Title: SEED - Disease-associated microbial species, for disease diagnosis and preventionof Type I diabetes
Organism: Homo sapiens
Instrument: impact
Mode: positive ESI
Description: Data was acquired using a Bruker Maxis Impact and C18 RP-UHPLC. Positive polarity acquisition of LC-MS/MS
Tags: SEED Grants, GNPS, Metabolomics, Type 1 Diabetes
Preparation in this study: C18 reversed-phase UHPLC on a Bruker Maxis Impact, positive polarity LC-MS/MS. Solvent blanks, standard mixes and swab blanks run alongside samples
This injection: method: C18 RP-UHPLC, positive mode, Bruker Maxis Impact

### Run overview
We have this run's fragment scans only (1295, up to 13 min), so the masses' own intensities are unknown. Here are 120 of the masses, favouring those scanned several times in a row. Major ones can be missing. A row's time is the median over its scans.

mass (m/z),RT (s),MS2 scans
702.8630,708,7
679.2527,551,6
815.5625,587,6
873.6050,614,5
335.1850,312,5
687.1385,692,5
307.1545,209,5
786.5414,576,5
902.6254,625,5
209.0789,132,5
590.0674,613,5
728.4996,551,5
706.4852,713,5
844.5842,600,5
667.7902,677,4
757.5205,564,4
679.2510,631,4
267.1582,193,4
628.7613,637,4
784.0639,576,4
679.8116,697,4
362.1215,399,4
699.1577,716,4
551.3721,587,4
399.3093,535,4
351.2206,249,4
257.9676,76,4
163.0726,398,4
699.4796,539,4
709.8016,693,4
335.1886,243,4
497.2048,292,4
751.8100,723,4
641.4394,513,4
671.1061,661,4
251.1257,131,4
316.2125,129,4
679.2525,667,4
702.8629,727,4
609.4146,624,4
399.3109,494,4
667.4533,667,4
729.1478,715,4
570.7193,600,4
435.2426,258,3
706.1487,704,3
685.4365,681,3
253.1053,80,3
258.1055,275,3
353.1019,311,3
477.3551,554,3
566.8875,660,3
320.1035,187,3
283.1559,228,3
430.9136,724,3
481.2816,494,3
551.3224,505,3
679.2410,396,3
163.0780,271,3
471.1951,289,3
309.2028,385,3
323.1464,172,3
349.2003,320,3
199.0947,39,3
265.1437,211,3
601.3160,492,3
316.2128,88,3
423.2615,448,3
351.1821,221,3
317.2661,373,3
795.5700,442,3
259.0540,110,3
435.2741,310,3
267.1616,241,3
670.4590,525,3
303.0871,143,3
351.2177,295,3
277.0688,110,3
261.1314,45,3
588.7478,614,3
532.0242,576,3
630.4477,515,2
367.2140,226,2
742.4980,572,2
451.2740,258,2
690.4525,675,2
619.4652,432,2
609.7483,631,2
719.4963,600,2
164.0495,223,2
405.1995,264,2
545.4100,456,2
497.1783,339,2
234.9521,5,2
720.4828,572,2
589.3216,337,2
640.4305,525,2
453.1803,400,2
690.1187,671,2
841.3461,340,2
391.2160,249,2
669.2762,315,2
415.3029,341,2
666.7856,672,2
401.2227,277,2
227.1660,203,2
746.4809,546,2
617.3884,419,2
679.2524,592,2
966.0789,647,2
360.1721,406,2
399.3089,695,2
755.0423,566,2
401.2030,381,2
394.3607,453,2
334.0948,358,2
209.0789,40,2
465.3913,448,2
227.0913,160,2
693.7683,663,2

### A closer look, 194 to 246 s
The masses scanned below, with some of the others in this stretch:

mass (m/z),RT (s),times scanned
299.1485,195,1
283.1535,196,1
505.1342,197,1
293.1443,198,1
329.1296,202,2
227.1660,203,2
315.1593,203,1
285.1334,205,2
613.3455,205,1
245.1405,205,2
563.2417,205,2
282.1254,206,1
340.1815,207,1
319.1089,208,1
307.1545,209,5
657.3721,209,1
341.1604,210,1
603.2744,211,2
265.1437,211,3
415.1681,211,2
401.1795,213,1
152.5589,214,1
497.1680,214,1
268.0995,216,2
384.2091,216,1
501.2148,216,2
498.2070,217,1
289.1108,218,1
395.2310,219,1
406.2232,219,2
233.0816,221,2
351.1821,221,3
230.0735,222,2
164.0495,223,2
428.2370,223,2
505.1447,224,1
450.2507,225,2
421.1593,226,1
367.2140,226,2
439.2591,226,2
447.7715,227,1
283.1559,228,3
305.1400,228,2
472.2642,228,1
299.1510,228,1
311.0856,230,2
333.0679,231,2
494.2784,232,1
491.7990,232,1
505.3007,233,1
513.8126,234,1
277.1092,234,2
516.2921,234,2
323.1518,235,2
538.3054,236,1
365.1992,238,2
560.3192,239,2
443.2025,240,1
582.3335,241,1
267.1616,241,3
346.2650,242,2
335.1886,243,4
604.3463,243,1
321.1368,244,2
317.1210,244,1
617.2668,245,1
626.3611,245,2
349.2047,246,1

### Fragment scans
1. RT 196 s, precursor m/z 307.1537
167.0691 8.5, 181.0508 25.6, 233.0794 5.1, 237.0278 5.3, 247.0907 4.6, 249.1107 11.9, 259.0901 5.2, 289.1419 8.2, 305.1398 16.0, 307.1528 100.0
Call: Ion formula probably C17H23O5+.
Peak formulas, by exact mass:
167.0691 C9H11O3+
181.0508 C9H9O4+
233.0794 C13H13O4+
249.1107 C14H17O4+
289.1419 C17H21O4+
307.1528 C17H23O5+ precursor

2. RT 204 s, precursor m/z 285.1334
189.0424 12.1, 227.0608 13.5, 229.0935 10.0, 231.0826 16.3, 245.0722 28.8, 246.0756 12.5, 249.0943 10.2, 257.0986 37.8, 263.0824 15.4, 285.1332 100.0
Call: Probably not a sample metabolite as such: calcium adduct ion, CaC12H25N2OS+.

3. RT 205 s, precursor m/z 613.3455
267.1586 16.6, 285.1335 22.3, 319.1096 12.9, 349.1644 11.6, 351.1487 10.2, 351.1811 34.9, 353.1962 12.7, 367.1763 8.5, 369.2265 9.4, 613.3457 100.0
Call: Ion formula probably C26H54NaO14+. Another ion of the same compound would help confirm this.

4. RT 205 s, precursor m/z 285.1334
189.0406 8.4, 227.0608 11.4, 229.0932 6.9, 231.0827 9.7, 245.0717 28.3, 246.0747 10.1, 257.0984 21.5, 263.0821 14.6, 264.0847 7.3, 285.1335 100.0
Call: Probably not a sample metabolite as such: calcium adduct ion, CaC12H25N2OS+.

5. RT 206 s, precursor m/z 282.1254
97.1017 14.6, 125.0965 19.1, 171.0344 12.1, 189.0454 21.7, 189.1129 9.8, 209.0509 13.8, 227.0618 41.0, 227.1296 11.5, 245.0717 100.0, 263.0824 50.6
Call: Low-mass fragments fit 97.1017 C7H13+. Formula candidates: C15H21ClNO2+ 0.24. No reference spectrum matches.

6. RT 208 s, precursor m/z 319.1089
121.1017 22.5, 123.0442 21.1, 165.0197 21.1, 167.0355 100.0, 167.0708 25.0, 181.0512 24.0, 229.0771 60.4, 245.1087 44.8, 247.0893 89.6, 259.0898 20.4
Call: Reads as metal adduct ion.

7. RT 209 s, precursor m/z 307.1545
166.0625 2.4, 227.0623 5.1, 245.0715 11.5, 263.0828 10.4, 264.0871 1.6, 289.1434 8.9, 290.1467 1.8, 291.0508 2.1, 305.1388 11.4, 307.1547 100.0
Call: Ion formula probably C15H24NaO5+. A better scan would help confirm this.

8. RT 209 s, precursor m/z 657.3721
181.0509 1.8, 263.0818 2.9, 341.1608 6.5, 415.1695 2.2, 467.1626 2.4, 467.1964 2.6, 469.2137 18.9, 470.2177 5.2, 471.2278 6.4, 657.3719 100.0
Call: Ion formula probably C28H58NaO15+. Another ion of the same compound would help confirm this.

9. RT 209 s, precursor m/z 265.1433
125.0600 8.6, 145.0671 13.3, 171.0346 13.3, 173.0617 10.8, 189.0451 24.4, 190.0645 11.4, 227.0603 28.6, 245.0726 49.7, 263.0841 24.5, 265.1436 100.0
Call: Ion formula probably C15H21O4+. Some main peaks are unassigned, so the spectrum may be mixed.

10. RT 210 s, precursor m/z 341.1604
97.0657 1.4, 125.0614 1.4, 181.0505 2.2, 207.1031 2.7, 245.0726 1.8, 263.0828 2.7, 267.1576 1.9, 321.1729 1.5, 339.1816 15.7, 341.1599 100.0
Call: Precursor loses C2H2O3 to 267.1576. Low-mass fragments fit 125.0614 C7H9O2+. No formula scored well. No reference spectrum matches.

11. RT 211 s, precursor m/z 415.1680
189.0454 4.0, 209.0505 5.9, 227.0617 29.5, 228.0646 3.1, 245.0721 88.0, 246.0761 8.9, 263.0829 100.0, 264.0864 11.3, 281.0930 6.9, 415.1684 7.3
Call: Formula candidates: C22H27N2O4S+ 0.36. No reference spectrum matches.

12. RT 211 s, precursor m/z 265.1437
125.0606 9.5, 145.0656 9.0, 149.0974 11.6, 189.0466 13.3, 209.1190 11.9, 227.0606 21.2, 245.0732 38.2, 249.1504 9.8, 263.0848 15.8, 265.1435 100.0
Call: Ion formula probably C15H21O4+.

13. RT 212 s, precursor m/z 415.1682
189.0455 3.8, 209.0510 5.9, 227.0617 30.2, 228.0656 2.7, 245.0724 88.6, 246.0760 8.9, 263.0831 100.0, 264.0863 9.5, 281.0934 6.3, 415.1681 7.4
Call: Formula candidates: C22H27N2O4S+ 0.41. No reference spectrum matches.

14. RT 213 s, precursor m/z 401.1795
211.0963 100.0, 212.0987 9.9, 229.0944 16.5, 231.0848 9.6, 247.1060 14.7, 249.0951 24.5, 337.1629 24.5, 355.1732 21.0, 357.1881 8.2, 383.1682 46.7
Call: Ion formula probably C17H30NaO9+. A better scan would help confirm this.
Peak formulas, by exact mass:
229.0944 C7H17O8+
337.1629 C16H26NaO6+
355.1732 C16H28NaO7+
357.1881 C16H30NaO7+
383.1682 C17H28NaO8+

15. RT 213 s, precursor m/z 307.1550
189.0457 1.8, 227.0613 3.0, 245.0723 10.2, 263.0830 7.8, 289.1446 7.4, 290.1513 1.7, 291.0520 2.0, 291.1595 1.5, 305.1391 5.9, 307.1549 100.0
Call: Ion formula probably C15H24NaO5+. A better scan would help confirm this.

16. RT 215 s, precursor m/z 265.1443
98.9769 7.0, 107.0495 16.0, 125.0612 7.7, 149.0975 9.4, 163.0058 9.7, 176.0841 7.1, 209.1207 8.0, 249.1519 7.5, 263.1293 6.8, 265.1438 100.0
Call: Ion formula C15H21O4+; adduct and structure open.

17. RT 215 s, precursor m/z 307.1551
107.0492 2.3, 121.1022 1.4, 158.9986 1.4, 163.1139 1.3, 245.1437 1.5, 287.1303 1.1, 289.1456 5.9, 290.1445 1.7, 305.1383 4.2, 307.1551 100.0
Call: Ion formula probably C15H24NaO5+. A better scan would help confirm this.

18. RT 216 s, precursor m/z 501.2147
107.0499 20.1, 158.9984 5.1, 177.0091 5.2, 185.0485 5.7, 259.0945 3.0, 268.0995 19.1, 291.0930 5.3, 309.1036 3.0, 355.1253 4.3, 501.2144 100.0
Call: Tentatively OCC1OC(OC(CCc2ccc(O)cc2)CC(O)CCc2ccc(O)cc2)C(O)C(O)C1O or a related isomer (C25H34O9, [M+Na]+).

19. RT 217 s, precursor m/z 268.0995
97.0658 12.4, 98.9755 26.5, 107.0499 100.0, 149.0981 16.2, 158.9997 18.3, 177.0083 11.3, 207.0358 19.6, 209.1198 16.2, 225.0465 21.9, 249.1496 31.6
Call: No formula scored well. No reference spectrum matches.

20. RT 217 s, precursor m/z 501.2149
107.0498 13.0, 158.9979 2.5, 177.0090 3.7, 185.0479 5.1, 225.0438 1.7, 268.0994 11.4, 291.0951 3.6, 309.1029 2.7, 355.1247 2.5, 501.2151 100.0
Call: Ion C25H34NaO9+, likely [M+Na]+ of C25H34O9; structure open.

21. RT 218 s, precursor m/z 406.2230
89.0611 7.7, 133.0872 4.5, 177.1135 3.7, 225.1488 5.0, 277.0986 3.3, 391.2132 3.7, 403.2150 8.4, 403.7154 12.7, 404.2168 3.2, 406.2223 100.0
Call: Ion formula probably C22H32NO6+. Another ion of the same compound would help confirm this.

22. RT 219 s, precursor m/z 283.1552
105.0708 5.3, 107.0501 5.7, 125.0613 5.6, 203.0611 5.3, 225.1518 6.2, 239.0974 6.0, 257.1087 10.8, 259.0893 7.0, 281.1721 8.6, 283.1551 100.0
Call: Ion formula probably C15H23O5+. Another ion of the same compound would help confirm this.

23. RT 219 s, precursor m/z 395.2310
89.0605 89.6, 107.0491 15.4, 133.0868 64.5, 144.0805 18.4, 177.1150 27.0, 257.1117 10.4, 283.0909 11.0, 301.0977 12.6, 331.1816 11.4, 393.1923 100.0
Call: Low-mass fragments fit 89.0605 C4H9O2+. No formula scored well. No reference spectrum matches.

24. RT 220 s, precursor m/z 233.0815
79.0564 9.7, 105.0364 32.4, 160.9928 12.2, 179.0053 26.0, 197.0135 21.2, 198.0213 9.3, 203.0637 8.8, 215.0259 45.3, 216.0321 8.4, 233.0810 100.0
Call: Ion formula probably C11H14NaO4+. The call may need more than this one scan. Some main peaks are unassigned, so the spectrum may be mixed.

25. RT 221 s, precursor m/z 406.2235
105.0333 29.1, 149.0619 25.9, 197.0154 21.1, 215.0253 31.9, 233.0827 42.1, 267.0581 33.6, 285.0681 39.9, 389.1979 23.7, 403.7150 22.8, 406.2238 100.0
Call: Ion formula probably C22H32NO6+. Another ion of the same compound would help confirm this.

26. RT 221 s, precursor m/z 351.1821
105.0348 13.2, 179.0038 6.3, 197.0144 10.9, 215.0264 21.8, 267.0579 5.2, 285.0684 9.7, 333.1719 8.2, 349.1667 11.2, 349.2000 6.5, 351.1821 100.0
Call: Precursor loses H2O to 333.1719. No formula scored well. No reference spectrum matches.

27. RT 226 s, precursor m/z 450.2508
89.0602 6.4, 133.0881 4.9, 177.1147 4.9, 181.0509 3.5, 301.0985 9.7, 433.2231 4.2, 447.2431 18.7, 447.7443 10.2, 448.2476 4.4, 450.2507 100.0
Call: Precursor loses NH3 to 433.2231. Low-mass fragments fit 89.0602 C4H9O2+. No formula scored well. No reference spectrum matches.

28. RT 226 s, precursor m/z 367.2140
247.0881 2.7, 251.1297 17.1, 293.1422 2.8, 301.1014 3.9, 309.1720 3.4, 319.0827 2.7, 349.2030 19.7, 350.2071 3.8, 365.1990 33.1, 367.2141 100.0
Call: Ion formula probably C18H32NaO6+. A better scan would help confirm this.

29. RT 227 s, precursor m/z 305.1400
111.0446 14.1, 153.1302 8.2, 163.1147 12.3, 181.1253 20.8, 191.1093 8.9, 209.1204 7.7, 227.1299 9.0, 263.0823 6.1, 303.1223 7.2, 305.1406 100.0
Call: No formula scored well. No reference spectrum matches.

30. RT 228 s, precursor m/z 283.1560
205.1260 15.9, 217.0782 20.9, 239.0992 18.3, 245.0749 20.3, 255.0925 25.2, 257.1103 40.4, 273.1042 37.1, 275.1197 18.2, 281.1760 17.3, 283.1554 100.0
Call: No formula scored well. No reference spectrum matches.

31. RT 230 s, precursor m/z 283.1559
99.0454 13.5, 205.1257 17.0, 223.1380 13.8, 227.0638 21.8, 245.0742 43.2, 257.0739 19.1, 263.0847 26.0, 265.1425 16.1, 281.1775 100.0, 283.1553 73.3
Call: Ion formula probably C15H23O5+. Another ion of the same compound would help confirm this. Some main peaks are unassigned, so the spectrum may be mixed.

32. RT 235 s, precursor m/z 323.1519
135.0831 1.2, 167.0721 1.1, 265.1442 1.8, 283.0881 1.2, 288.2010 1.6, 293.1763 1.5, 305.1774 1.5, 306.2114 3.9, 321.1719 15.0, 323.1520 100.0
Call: No formula scored well. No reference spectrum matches.

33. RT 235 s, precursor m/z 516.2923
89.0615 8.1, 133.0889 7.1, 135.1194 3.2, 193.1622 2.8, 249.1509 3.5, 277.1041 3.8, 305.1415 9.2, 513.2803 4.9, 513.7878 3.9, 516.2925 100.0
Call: Low-mass fragments fit 89.0615 C4H9O2+. No formula scored well. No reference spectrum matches.

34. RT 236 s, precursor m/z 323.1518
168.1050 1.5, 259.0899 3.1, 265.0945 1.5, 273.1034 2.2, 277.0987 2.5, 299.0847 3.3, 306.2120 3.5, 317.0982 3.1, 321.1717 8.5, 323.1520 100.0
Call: No formula scored well. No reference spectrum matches.

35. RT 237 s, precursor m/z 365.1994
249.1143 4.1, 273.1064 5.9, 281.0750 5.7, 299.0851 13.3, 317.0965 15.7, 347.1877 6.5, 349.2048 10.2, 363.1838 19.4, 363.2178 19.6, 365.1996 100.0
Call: Reads as metal adduct ion.

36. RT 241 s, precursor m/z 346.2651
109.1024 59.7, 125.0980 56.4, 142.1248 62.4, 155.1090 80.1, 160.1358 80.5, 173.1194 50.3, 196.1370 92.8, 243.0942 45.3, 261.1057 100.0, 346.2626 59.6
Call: Low-mass fragments fit 125.0980 C8H13O+, 109.1024 C8H13+. No formula scored well. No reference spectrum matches.

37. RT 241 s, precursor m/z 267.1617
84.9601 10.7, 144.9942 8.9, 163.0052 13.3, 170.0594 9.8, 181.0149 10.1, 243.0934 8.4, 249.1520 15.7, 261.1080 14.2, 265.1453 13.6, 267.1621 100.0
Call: Ion formula probably C15H23O4+. A better scan would help confirm this.

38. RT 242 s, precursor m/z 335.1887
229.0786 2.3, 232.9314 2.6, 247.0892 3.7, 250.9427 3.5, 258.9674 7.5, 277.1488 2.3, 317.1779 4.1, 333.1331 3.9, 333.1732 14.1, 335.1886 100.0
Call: Precursor loses H2O to 317.1779. No formula scored well. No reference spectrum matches.

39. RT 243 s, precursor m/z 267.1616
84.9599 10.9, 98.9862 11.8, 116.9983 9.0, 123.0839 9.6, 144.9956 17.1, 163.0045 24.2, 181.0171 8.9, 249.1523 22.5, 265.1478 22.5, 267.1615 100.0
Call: Ion formula probably C15H23O4+. A better scan would help confirm this.

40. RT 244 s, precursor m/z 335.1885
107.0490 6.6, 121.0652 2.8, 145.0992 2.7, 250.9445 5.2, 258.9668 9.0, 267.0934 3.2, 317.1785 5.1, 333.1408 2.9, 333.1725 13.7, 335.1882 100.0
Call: Precursor loses H2O to 317.1785. No formula scored well. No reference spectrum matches.

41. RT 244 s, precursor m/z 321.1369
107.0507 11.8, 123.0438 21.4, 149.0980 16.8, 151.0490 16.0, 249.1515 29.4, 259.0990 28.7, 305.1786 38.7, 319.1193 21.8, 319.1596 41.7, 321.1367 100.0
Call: No formula scored well. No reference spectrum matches.

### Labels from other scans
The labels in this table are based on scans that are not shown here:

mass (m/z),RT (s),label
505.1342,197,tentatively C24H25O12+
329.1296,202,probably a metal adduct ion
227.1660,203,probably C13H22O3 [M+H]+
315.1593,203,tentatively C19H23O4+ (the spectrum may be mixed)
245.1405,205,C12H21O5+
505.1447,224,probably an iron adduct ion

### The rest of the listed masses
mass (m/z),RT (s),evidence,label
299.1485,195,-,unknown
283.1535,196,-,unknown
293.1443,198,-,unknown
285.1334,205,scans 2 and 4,probably a calcium adduct ion
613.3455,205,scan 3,tentatively C26H54NaO14+
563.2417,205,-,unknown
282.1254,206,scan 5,unknown
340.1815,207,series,"probably a PEG-type polymer or detergent, in a series with steps of C2H4O"
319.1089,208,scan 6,probably a metal adduct ion
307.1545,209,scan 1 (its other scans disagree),tentatively C17H23O5+
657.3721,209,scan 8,tentatively C28H58NaO15+
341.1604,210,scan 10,unknown
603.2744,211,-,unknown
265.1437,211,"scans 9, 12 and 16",tentatively C15H21O4+ (the spectrum may be mixed)
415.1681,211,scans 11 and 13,unknown
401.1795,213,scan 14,tentatively C17H30NaO9+
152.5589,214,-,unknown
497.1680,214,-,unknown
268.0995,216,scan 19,unknown
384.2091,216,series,"probably a PEG-type polymer or detergent, in a series with steps of C2H4O"
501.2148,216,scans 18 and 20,"tentatively OCC1OC(OC(CCc2ccc(O)cc2)CC(O)CCc2ccc(O)cc2)C(O)C(O)C1O or an isomer, C25H34O9 [M+Na]+"
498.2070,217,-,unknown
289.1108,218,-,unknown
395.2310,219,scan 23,unknown
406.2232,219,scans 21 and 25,"tentatively C22H32NO6+, in a PEG-type series, so probably a contaminant"
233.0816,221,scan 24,tentatively C11H14NaO4+ (the spectrum may be mixed)
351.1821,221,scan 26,unknown
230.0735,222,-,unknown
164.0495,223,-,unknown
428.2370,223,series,"probably a PEG-type polymer or detergent, in a series with steps of C2H4O"
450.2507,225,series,"probably a PEG-type polymer or detergent, in a series with steps of C2H4O"
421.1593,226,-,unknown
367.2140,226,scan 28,tentatively C18H32NaO6+
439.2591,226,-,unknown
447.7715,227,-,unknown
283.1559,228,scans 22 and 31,tentatively C15H23O5+
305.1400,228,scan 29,unknown
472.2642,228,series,"probably a PEG-type polymer or detergent, in a series with steps of C2H4O"
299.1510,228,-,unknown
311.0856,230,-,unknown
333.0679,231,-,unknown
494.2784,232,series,"probably a PEG-type polymer or detergent, in a series with steps of C2H4O"
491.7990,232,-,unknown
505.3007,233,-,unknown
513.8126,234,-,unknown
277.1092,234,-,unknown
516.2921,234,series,"probably a PEG-type polymer or detergent, in a series with steps of C2H4O"
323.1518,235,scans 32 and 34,unknown
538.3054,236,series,"probably a PEG-type polymer or detergent, in a series with steps of C2H4O"
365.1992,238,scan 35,probably a metal adduct ion
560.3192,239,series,"probably a PEG-type polymer or detergent, in a series with steps of C2H4O"
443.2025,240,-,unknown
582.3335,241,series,"probably a PEG-type polymer or detergent, in a series with steps of C2H4O"
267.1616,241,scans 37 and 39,tentatively C15H23O4+
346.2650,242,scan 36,unknown
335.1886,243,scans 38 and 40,unknown
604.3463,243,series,"probably a PEG-type polymer or detergent, in a series with steps of C2H4O"
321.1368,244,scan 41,unknown
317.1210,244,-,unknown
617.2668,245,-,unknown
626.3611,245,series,"probably a PEG-type polymer or detergent, in a series with steps of C2H4O"
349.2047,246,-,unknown